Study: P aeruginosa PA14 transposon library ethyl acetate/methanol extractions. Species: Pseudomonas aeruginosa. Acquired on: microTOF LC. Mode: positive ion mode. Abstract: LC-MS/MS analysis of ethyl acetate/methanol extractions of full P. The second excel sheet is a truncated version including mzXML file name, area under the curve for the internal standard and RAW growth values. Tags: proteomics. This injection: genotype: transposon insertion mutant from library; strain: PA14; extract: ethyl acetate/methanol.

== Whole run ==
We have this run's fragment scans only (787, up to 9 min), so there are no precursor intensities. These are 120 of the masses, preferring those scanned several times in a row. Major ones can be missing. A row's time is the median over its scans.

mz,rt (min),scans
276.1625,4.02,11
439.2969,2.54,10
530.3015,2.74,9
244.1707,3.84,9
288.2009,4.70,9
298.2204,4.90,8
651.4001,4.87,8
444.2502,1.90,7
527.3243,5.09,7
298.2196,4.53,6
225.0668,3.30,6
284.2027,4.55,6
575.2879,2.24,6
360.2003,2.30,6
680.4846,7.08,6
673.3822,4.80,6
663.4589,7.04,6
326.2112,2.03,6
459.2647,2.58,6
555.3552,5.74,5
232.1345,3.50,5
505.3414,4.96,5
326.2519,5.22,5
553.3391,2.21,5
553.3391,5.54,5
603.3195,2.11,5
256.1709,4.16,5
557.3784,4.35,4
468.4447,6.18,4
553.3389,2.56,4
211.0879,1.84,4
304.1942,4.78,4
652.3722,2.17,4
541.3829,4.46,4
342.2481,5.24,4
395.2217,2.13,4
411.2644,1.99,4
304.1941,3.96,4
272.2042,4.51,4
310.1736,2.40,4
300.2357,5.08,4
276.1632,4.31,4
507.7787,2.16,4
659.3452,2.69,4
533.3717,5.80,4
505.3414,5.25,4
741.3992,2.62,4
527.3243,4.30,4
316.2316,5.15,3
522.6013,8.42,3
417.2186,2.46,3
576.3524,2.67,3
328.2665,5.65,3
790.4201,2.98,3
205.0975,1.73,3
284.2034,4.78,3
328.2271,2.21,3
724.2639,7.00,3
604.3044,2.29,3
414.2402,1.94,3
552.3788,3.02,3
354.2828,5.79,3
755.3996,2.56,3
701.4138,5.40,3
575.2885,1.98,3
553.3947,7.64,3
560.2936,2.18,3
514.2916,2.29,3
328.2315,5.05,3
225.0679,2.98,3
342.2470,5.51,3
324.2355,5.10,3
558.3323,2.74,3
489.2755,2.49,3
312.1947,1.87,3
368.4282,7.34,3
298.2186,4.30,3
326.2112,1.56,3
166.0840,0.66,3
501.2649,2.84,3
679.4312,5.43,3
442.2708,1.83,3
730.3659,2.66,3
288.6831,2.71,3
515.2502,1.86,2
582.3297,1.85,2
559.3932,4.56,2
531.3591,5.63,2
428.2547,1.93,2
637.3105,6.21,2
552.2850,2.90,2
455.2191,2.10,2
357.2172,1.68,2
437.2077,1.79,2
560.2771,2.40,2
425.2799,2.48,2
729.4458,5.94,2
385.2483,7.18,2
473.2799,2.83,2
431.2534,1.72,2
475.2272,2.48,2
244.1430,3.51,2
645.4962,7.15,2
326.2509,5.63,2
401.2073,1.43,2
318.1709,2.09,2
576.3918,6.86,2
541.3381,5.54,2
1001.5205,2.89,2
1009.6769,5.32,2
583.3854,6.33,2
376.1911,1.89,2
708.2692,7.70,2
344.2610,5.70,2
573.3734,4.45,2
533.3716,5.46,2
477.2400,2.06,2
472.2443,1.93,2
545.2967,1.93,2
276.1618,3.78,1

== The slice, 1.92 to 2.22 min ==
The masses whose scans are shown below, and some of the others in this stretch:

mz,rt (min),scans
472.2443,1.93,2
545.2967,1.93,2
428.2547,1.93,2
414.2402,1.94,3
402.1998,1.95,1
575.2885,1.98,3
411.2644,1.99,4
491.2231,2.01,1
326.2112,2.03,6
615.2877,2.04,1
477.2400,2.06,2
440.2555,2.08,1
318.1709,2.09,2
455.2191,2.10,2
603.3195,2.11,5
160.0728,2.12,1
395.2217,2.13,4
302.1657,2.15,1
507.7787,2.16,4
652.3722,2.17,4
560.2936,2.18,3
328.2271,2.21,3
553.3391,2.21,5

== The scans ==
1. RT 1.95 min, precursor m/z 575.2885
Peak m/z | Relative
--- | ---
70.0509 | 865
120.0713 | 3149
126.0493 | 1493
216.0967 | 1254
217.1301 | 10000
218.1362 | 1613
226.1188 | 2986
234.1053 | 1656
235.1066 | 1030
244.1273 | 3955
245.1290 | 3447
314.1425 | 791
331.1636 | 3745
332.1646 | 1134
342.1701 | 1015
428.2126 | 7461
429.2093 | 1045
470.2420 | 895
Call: [M+H]+ of C27H38N6O8; a weak lead is NC(=O)CCC(NC(=O)C1CCCN1C(=O)C1CCCN1C(=O)C(N)Cc1ccccc1)C(=O)NC(CO)C(=O)O or something close to it. Confidence 0.63. Class: Polypeptides. This scan alone may not settle the call.
Peak formulas, by exact mass:
  216.0967 = C8H14N3O4+
  217.1301 = C8H17N4O3+
  226.1188 = C10H16N3O3+
  234.1053 = C15H12N3+
  235.1066 = C12H15N2O3+
  245.1290 = C14H17N2O2+
  342.1701 = C20H24NO4+
  470.2420 = C24H32N5O5+

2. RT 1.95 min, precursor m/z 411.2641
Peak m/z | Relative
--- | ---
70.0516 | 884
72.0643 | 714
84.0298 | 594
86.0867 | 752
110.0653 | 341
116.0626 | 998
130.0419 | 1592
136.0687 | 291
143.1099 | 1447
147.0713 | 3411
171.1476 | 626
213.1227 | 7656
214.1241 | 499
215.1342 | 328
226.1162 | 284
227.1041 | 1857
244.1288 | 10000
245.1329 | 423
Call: Likely CC(C)C(N)C(=O)NC(C(=O)N1CCCC1C(=O)N1CCCC1C(=O)O)C(C)C or a close isomer (C20H34N4O5, [M+H]+). Confidence 0.70. Class: Polypeptides.
Peak formulas, by exact mass:
  171.1476 = C9H19N2O+
  213.1227 = C10H17N2O3+
  227.1041 = C10H15N2O4+
  244.1288 = C10H18N3O4+

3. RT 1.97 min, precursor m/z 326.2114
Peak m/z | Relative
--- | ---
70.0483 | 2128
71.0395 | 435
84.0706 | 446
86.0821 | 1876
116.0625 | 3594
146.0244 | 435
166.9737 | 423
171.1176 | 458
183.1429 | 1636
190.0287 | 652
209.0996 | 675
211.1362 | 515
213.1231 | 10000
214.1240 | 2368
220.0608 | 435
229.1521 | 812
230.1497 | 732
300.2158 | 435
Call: Tentative composition C16H28N3O4+. This scan alone may not settle the call. Confidence 0.76.
Peak formulas, by exact mass:
  171.1176 = C13H15+
  213.1231 = C10H17N2O3+
  229.1521 = C11H21N2O3+ (loss of C5H7NO)
  230.1497 = C10H20N3O3+ (loss of C6H8O)
Chance of each structure for C16H27N3O4 [M+H]+:
  Ile-Pro-Pro, CCC(C)C(N)C(=O)N1CCCC1C(=O)N1CCCC1C(=O)O 0.22
  Leu-Pro-Pro, CC(C)CC(N)C(=O)N1CCCC1C(=O)N1CCCC1C(=O)O 0.20
  Pro-Ile-Pro, CCC(C)C(NC(=O)C1CCCN1)C(=O)N1CCCC1C(=O)O 0.03
  something else 0.55

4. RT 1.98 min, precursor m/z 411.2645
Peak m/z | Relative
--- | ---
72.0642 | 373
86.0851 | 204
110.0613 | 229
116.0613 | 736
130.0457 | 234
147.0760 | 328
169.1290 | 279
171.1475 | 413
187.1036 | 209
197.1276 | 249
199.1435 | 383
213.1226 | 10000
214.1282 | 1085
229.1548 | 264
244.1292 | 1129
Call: [M+H]+ of C20H34N4O5; a weak lead is CC(C)C(N)C(=O)NC(C(=O)N1CCCC1C(=O)N1CCCC1C(=O)O)C(C)C or something close to it. Confidence 0.61. Class: Polypeptides. This scan alone may not settle the call.
Peak formulas, by exact mass:
  171.1475 = C9H19N2O+
  213.1226 = C10H17N2O3+
  244.1292 = C10H18N3O4+

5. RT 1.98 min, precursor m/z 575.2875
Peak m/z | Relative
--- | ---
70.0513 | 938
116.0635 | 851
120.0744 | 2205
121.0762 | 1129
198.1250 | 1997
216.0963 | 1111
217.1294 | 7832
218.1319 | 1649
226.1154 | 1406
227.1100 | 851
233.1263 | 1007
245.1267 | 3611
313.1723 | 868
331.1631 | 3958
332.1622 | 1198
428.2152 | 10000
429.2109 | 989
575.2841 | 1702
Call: [M+H]+ of C27H38N6O8; a weak lead is NC(=O)CCC(NC(=O)C1CCCN1C(=O)C1CCCN1C(=O)C(N)Cc1ccccc1)C(=O)NC(CO)C(=O)O or something close to it. Confidence 0.68. Class: Polypeptides. This scan alone may not settle the call.
Peak formulas, by exact mass:
  121.0762 = C7H9N2+
  217.1294 = C8H17N4O3+
  226.1154 = C5H16N5O5+
  575.2841 = C27H39N6O8+ (precursor)

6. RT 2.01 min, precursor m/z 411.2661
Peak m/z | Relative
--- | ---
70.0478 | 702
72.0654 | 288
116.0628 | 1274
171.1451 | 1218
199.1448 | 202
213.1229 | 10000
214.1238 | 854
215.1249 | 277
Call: Likely CC(C)C(N)C(=O)NC(C(=O)N1CCCC1C(=O)N1CCCC1C(=O)O)C(C)C or a close isomer (C20H34N4O5, [M+H]+). Confidence 0.76. Class: Polypeptides.
Peak formulas, by exact mass:
  213.1229 = C10H17N2O3+

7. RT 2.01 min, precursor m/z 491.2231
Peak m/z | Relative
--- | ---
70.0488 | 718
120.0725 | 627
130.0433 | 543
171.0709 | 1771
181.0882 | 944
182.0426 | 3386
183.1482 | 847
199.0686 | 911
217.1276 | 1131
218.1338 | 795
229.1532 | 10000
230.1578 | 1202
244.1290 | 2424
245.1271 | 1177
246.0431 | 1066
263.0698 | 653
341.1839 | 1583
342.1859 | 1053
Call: Tentative composition C20H35N4O8S+. Confidence 0.64.
Peak formulas, by exact mass:
  130.0433 = C4H8N3S+
  181.0882 = C7H17O3S+
  183.1482 = C10H19N2O+
  229.1532 = C11H21N2O3+
  244.1290 = C10H18N3O4+
  246.0431 = C9H12NO5S+

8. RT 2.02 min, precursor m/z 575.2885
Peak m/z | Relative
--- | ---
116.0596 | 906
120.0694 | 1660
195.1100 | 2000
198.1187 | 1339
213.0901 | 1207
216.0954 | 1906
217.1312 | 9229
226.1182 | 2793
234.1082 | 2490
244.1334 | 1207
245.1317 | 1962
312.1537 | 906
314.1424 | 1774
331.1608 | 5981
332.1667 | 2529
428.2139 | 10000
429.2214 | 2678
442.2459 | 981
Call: [M+H]+ of C27H38N6O8; a weak lead is NC(=O)CCC(NC(=O)C1CCCN1C(=O)C1CCCN1C(=O)C(N)Cc1ccccc1)C(=O)NC(CO)C(=O)O or something close to it. Confidence 0.67. Class: Polypeptides. This scan alone may not settle the call.
Peak formulas, by exact mass:
  226.1182 = C10H16N3O3+
  234.1082 = C8H16N3O5+
  244.1334 = C15H18NO2+
  245.1317 = C19H17+

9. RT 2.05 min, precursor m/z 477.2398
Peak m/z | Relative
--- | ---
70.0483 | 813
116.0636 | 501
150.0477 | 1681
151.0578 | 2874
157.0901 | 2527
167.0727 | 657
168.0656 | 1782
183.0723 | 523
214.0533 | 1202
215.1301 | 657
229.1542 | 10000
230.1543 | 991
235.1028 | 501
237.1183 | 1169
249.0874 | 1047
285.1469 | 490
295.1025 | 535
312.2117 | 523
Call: Ion C20H37N4O7S+, likely [M+H]+ of C20H36N4O7S; structure open. This scan alone may not settle the call. Confidence 0.83.
Peak formulas, by exact mass:
  151.0578 = C9H11S+
  167.0727 = C6H15O3S+
  168.0656 = C8H10NO3+
  214.0533 = C9H12NO3S+
  229.1542 = C11H21N2O3+
  230.1543 = C15H20NO+
Chance of each structure for C20H36N4O7S [M+H]+:
  CCC(C)C(NC(=O)C1CCCN1C(=O)C(CCS(C)=O)NC(=O)C(N)C(C)O)C(=O)O (in silico) 0.07
  CC(C)CC(NC(=O)C1CCCN1C(=O)C(CCS(C)=O)NC(=O)C(N)C(C)O)C(=O)O (in silico) 0.03
  something else 0.90

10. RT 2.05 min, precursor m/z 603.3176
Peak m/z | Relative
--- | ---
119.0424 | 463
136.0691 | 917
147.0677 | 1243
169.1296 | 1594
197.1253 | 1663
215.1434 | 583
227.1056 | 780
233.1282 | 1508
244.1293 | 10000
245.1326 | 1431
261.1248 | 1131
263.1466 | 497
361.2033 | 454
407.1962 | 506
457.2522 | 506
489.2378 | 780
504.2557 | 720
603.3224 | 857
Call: [M+H]+ of C29H42N6O8; a weak lead is CC(C)C(N)C(=O)N1CCCC1C(=O)NC(Cc1ccc(O)cc1)C(=O)N1CCCC1C(=O)NC(CCC(N)=O)C(=O)O or something close to it. Confidence 0.55. Class: Polypeptides. This scan alone may not settle the call.
Peak formulas, by exact mass:
  197.1253 = C5H17N4O4+
  215.1434 = C15H19O+
  233.1282 = C13H17N2O2+
  244.1293 = C10H18N3O4+
  489.2378 = C24H33N4O7+

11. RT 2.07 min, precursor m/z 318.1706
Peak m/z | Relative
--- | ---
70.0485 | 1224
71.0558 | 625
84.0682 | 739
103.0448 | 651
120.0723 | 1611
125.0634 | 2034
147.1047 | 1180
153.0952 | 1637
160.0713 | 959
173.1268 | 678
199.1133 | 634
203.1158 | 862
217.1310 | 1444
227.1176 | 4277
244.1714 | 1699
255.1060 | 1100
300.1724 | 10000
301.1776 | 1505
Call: Tentative composition C18H24NO4+. This scan alone may not settle the call. Some main peaks are unassigned, so the spectrum may be mixed.

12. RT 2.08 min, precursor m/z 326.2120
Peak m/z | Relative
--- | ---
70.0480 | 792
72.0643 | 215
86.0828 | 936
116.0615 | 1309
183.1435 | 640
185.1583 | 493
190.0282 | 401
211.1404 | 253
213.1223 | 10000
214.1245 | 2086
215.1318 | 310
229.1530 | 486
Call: Ion C16H28N3O4+, likely [M+H]+ of C16H27N3O4; structure open. This scan alone may not settle the call. Confidence 0.70.
Peak formulas, by exact mass:
  213.1223 = C10H17N2O3+
  229.1530 = C11H21N2O3+ (loss of C5H7NO)
Chance of each structure for C16H27N3O4 [M+H]+:
  Ile-Pro-Pro, CCC(C)C(N)C(=O)N1CCCC1C(=O)N1CCCC1C(=O)O 0.25
  Leu-Pro-Pro, CC(C)CC(N)C(=O)N1CCCC1C(=O)N1CCCC1C(=O)O 0.24
  something else 0.51

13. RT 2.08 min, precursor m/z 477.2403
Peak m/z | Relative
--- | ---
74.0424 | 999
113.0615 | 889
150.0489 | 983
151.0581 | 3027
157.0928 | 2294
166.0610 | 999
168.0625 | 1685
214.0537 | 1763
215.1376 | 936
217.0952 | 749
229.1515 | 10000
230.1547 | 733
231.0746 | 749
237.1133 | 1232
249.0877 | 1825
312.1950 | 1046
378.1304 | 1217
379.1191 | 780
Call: Ion C20H37N4O7S+, likely [M+H]+ of C20H36N4O7S; structure open. This scan alone may not settle the call. Confidence 0.81.
Peak formulas, by exact mass:
  113.0615 = C6H9O2+
  151.0581 = C9H11S+
  166.0610 = C7H8N3O2+
  168.0625 = C3H10N3O5+
  214.0537 = C9H12NO3S+
  215.1376 = C10H19N2O3+
  378.1304 = C14H24N3O7S+ (loss of C6H13N)
Chance of each structure for C20H36N4O7S [M+H]+:
  CCC(C)C(NC(=O)C1CCCN1C(=O)C(CCS(C)=O)NC(=O)C(N)C(C)O)C(=O)O (in silico) 0.07
  CC(C)CC(NC(=O)C1CCCN1C(=O)C(CCS(C)=O)NC(=O)C(N)C(C)O)C(=O)O (in silico) 0.03
  something else 0.90

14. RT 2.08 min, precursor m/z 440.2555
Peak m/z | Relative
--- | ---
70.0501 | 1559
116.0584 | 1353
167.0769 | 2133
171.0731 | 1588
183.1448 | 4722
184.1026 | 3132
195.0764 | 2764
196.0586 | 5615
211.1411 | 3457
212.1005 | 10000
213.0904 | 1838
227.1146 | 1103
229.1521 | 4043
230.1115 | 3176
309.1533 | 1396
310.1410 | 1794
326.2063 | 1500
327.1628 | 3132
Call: Ion C20H34N5O6+, likely [M+H]+ of C20H33N5O6; structure open. This scan alone may not settle the call. Confidence 0.76.
Peak formulas, by exact mass:
  195.0764 = C9H11N2O3+
  211.1411 = C6H19N4O4+
  213.0904 = C14H13O2+
  227.1146 = C9H15N4O3+
  229.1521 = C11H21N2O3+
  309.1533 = C14H21N4O4+
  327.1628 = C14H23N4O5+

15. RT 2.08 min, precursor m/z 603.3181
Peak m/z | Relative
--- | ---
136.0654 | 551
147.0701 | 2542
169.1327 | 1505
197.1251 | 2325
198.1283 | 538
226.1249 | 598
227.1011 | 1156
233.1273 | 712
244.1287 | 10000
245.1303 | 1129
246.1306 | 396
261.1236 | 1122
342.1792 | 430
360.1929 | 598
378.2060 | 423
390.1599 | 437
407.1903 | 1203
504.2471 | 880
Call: Likely CC(C)C(N)C(=O)N1CCCC1C(=O)NC(Cc1ccc(O)cc1)C(=O)N1CCCC1C(=O)NC(CCC(N)=O)C(=O)O or a close isomer (C29H42N6O8, [M+H]+). Confidence 0.74. Class: Polypeptides.
Peak formulas, by exact mass:
  169.1327 = C9H17N2O+
  197.1251 = C5H17N4O4+
  226.1249 = C15H16NO+
  233.1273 = C13H17N2O2+
  244.1287 = C10H18N3O4+
  261.1236 = C14H17N2O3+
  390.1599 = C14H24N5O8+
  504.2471 = C24H34N5O7+ (loss of C5H9NO)

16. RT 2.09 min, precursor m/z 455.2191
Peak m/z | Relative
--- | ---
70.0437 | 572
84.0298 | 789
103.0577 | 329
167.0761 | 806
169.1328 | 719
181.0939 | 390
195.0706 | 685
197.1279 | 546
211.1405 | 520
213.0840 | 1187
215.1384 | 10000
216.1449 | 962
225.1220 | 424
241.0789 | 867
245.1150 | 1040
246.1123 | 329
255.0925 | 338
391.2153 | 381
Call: Ion C20H31N4O8+, likely [M+H]+ of C20H30N4O8; structure open. This scan alone may not settle the call. Confidence 0.74.
Peak formulas, by exact mass:
  169.1328 = C9H17N2O+
  195.0706 = C4H11N4O5+
  197.1279 = C10H17N2O2+
  211.1405 = C6H19N4O4+
  213.0840 = C4H13N4O6+
  215.1384 = C10H19N2O3+
  225.1220 = C11H17N2O3+
  241.0789 = C5H13N4O7+
Chance of each structure for C20H30N4O8 [M+H]+:
  CC(C)C(NC(=O)C1CCCN1C(=O)C(CCC(=O)O)NC(=O)C1CCC(=O)N1)C(=O)O (in silico) 0.16
  something else 0.84

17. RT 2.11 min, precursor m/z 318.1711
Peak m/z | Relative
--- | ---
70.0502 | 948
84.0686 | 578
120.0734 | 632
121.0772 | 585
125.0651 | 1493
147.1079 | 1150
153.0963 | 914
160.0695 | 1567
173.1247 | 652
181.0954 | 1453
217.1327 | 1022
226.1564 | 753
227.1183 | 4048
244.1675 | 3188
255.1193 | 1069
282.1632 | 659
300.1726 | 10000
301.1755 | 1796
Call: Tentative composition C18H24NO4+. This scan alone may not settle the call. Some main peaks are unassigned, so the spectrum may be mixed.

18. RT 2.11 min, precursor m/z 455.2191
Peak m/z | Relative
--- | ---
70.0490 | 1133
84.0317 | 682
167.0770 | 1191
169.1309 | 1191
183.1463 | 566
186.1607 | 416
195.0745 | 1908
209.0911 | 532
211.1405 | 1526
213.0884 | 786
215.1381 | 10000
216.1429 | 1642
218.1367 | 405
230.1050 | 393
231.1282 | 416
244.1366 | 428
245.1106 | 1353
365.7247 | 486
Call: Ion C20H31N4O8+, likely [M+H]+ of C20H30N4O8; structure open. This scan alone may not settle the call. Confidence 0.71.
Peak formulas, by exact mass:
  186.1607 = C9H20N3O+
  209.0911 = C10H13N2O3+
  211.1405 = C6H19N4O4+
  213.0884 = C9H13N2O4+
  215.1381 = C10H19N2O3+
Chance of each structure for C20H30N4O8 [M+H]+:
  CC(C)C(NC(=O)C1CCCN1C(=O)C(CCC(=O)O)NC(=O)C1CCC(=O)N1)C(=O)O (in silico) 0.14
  something else 0.86

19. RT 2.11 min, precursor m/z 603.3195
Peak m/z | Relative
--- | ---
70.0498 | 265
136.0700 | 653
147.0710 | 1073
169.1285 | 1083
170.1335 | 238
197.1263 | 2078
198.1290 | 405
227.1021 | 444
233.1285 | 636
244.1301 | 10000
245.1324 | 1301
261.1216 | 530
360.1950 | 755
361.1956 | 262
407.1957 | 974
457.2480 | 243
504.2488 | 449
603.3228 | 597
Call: Likely CC(C)C(N)C(=O)N1CCCC1C(=O)NC(Cc1ccc(O)cc1)C(=O)N1CCCC1C(=O)NC(CCC(N)=O)C(=O)O or a close isomer (C29H42N6O8, [M+H]+). Confidence 0.77. Class: Polypeptides.
Peak formulas, by exact mass:
  233.1285 = C13H17N2O2+
  244.1301 = C10H18N3O4+
  504.2488 = C24H34N5O7+ (loss of C5H9NO)

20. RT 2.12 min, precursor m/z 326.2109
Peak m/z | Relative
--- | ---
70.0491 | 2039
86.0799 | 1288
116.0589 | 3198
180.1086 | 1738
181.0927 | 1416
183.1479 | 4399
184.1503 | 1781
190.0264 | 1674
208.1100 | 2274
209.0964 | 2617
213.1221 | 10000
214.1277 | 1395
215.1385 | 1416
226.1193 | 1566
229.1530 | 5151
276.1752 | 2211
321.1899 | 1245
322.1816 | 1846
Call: Tentative composition C16H28N3O4+. This scan alone may not settle the call. Confidence 0.61.
Peak formulas, by exact mass:
  183.1479 = C10H19N2O+
  213.1221 = C10H17N2O3+
  215.1385 = C10H19N2O3+
  226.1193 = C10H16N3O3+
  229.1530 = C11H21N2O3+ (loss of C5H7NO)
Chance of each structure for C16H27N3O4 [M+H]+:
  Ile-Pro-Pro, CCC(C)C(N)C(=O)N1CCCC1C(=O)N1CCCC1C(=O)O 0.20
  Leu-Pro-Pro, CC(C)CC(N)C(=O)N1CCCC1C(=O)N1CCCC1C(=O)O 0.12
  something else 0.68

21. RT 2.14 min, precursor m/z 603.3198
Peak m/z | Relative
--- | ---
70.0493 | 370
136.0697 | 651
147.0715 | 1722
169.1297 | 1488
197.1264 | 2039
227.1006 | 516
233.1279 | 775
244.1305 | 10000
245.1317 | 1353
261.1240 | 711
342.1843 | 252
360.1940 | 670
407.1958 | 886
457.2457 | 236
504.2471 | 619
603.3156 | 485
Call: Likely CC(C)C(N)C(=O)N1CCCC1C(=O)NC(Cc1ccc(O)cc1)C(=O)N1CCCC1C(=O)NC(CCC(N)=O)C(=O)O or a close isomer (C29H42N6O8, [M+H]+). Confidence 0.78. Class: Polypeptides.
Peak formulas, by exact mass:
  233.1279 = C13H17N2O2+
  261.1240 = C14H17N2O3+
  504.2471 = C24H34N5O7+ (loss of C5H9NO)
  603.3156 = C29H43N6O8+ (precursor)

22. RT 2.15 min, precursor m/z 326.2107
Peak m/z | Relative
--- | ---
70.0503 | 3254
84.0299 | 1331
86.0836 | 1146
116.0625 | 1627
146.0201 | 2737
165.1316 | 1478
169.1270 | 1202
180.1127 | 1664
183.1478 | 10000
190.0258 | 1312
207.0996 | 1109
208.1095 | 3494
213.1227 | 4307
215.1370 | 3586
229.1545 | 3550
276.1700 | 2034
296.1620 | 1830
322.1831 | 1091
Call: Ion C16H28N3O4+, likely [M+H]+ of C16H27N3O4; structure open. This scan alone may not settle the call. Confidence 0.72.
Peak formulas, by exact mass:
  146.0201 = C3H4N3O4+
  180.1127 = C9H14N3O+
  183.1478 = C10H19N2O+
  213.1227 = C10H17N2O3+
  215.1370 = C10H19N2O3+
  229.1545 = C11H21N2O3+ (loss of C5H7NO)
  276.1700 = C15H22N3O2+
  296.1620 = C14H22N3O4+ (loss of C2H6)
Chance of each structure for C16H27N3O4 [M+H]+:
  Pro-Ile-Pro, CCC(C)C(NC(=O)C1CCCN1)C(=O)N1CCCC1C(=O)O 0.15
  Pro-Leu-Pro, CC(C)CC(NC(=O)C1CCCN1)C(=O)N1CCCC1C(=O)O 0.13
  Pro-Pro-Ile, CCC(C)C(NC(=O)C1CCCN1C(=O)C1CCCN1)C(=O)O 0.03
  something else 0.69

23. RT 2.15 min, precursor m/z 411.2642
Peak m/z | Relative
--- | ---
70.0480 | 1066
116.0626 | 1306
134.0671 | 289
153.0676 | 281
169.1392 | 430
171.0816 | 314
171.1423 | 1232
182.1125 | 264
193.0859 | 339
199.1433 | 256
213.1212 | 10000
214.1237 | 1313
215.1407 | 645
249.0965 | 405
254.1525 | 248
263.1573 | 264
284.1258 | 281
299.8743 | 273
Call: Tentative composition C20H35N4O5+. This scan alone may not settle the call. Confidence 0.67.
Chance of each structure for C20H34N4O5 [M+H]+:
  CC(C)C(N)C(=O)NC(C(=O)N1CCCC1C(=O)N1CCCC1C(=O)O)C(C)C 0.31
  something else 0.69

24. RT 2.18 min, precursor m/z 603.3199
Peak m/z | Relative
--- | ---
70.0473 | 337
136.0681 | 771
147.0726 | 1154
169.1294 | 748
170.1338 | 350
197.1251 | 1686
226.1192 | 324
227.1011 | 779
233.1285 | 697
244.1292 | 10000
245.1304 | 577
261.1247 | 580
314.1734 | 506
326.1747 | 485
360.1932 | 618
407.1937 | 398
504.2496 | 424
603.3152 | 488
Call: [M+H]+ of C29H42N6O8; a weak lead is CC(C)C(N)C(=O)N1CCCC1C(=O)NC(Cc1ccc(O)cc1)C(=O)N1CCCC1C(=O)NC(CCC(N)=O)C(=O)O or something close to it. This scan alone may not settle the call. Confidence 0.54.
Peak formulas, by exact mass:
  197.1251 = C5H17N4O4+
  233.1285 = C13H17N2O2+
  244.1292 = C10H18N3O4+
  504.2496 = C24H34N5O7+ (loss of C5H9NO)
  603.3152 = C29H43N6O8+ (precursor)

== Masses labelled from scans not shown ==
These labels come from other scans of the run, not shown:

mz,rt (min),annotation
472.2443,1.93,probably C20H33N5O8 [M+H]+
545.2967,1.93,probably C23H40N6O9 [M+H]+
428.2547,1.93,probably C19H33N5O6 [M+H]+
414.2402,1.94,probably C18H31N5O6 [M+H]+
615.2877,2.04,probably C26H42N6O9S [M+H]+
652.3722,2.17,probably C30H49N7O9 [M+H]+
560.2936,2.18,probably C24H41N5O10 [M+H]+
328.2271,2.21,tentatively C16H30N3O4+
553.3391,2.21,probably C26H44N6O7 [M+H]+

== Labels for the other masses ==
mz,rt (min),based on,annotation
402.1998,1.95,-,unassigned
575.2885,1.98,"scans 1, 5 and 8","tentatively NC(=O)CCC(NC(=O)C1CCCN1C(=O)C1CCCN1C(=O)C(N)Cc1ccccc1)C(=O)NC(CO)C(=O)O or an isomer, C27H38N6O8 [M+H]+"
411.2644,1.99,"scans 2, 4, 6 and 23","likely CC(C)C(N)C(=O)NC(C(=O)N1CCCC1C(=O)N1CCCC1C(=O)O)C(C)C or an isomer, C20H34N4O5 [M+H]+"
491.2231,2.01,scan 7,tentatively C20H35N4O8S+
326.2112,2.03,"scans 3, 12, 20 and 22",probably C16H27N3O4 [M+H]+
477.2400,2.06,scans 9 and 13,probably C20H36N4O7S [M+H]+
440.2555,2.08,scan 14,probably C20H33N5O6 [M+H]+
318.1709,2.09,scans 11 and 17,tentatively C18H24NO4+ (the spectrum may be mixed)
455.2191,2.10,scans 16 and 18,probably C20H30N4O8 [M+H]+
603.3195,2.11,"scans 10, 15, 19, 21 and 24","likely CC(C)C(N)C(=O)N1CCCC1C(=O)NC(Cc1ccc(O)cc1)C(=O)N1CCCC1C(=O)NC(CCC(N)=O)C(=O)O or an isomer, C29H42N6O8 [M+H]+"
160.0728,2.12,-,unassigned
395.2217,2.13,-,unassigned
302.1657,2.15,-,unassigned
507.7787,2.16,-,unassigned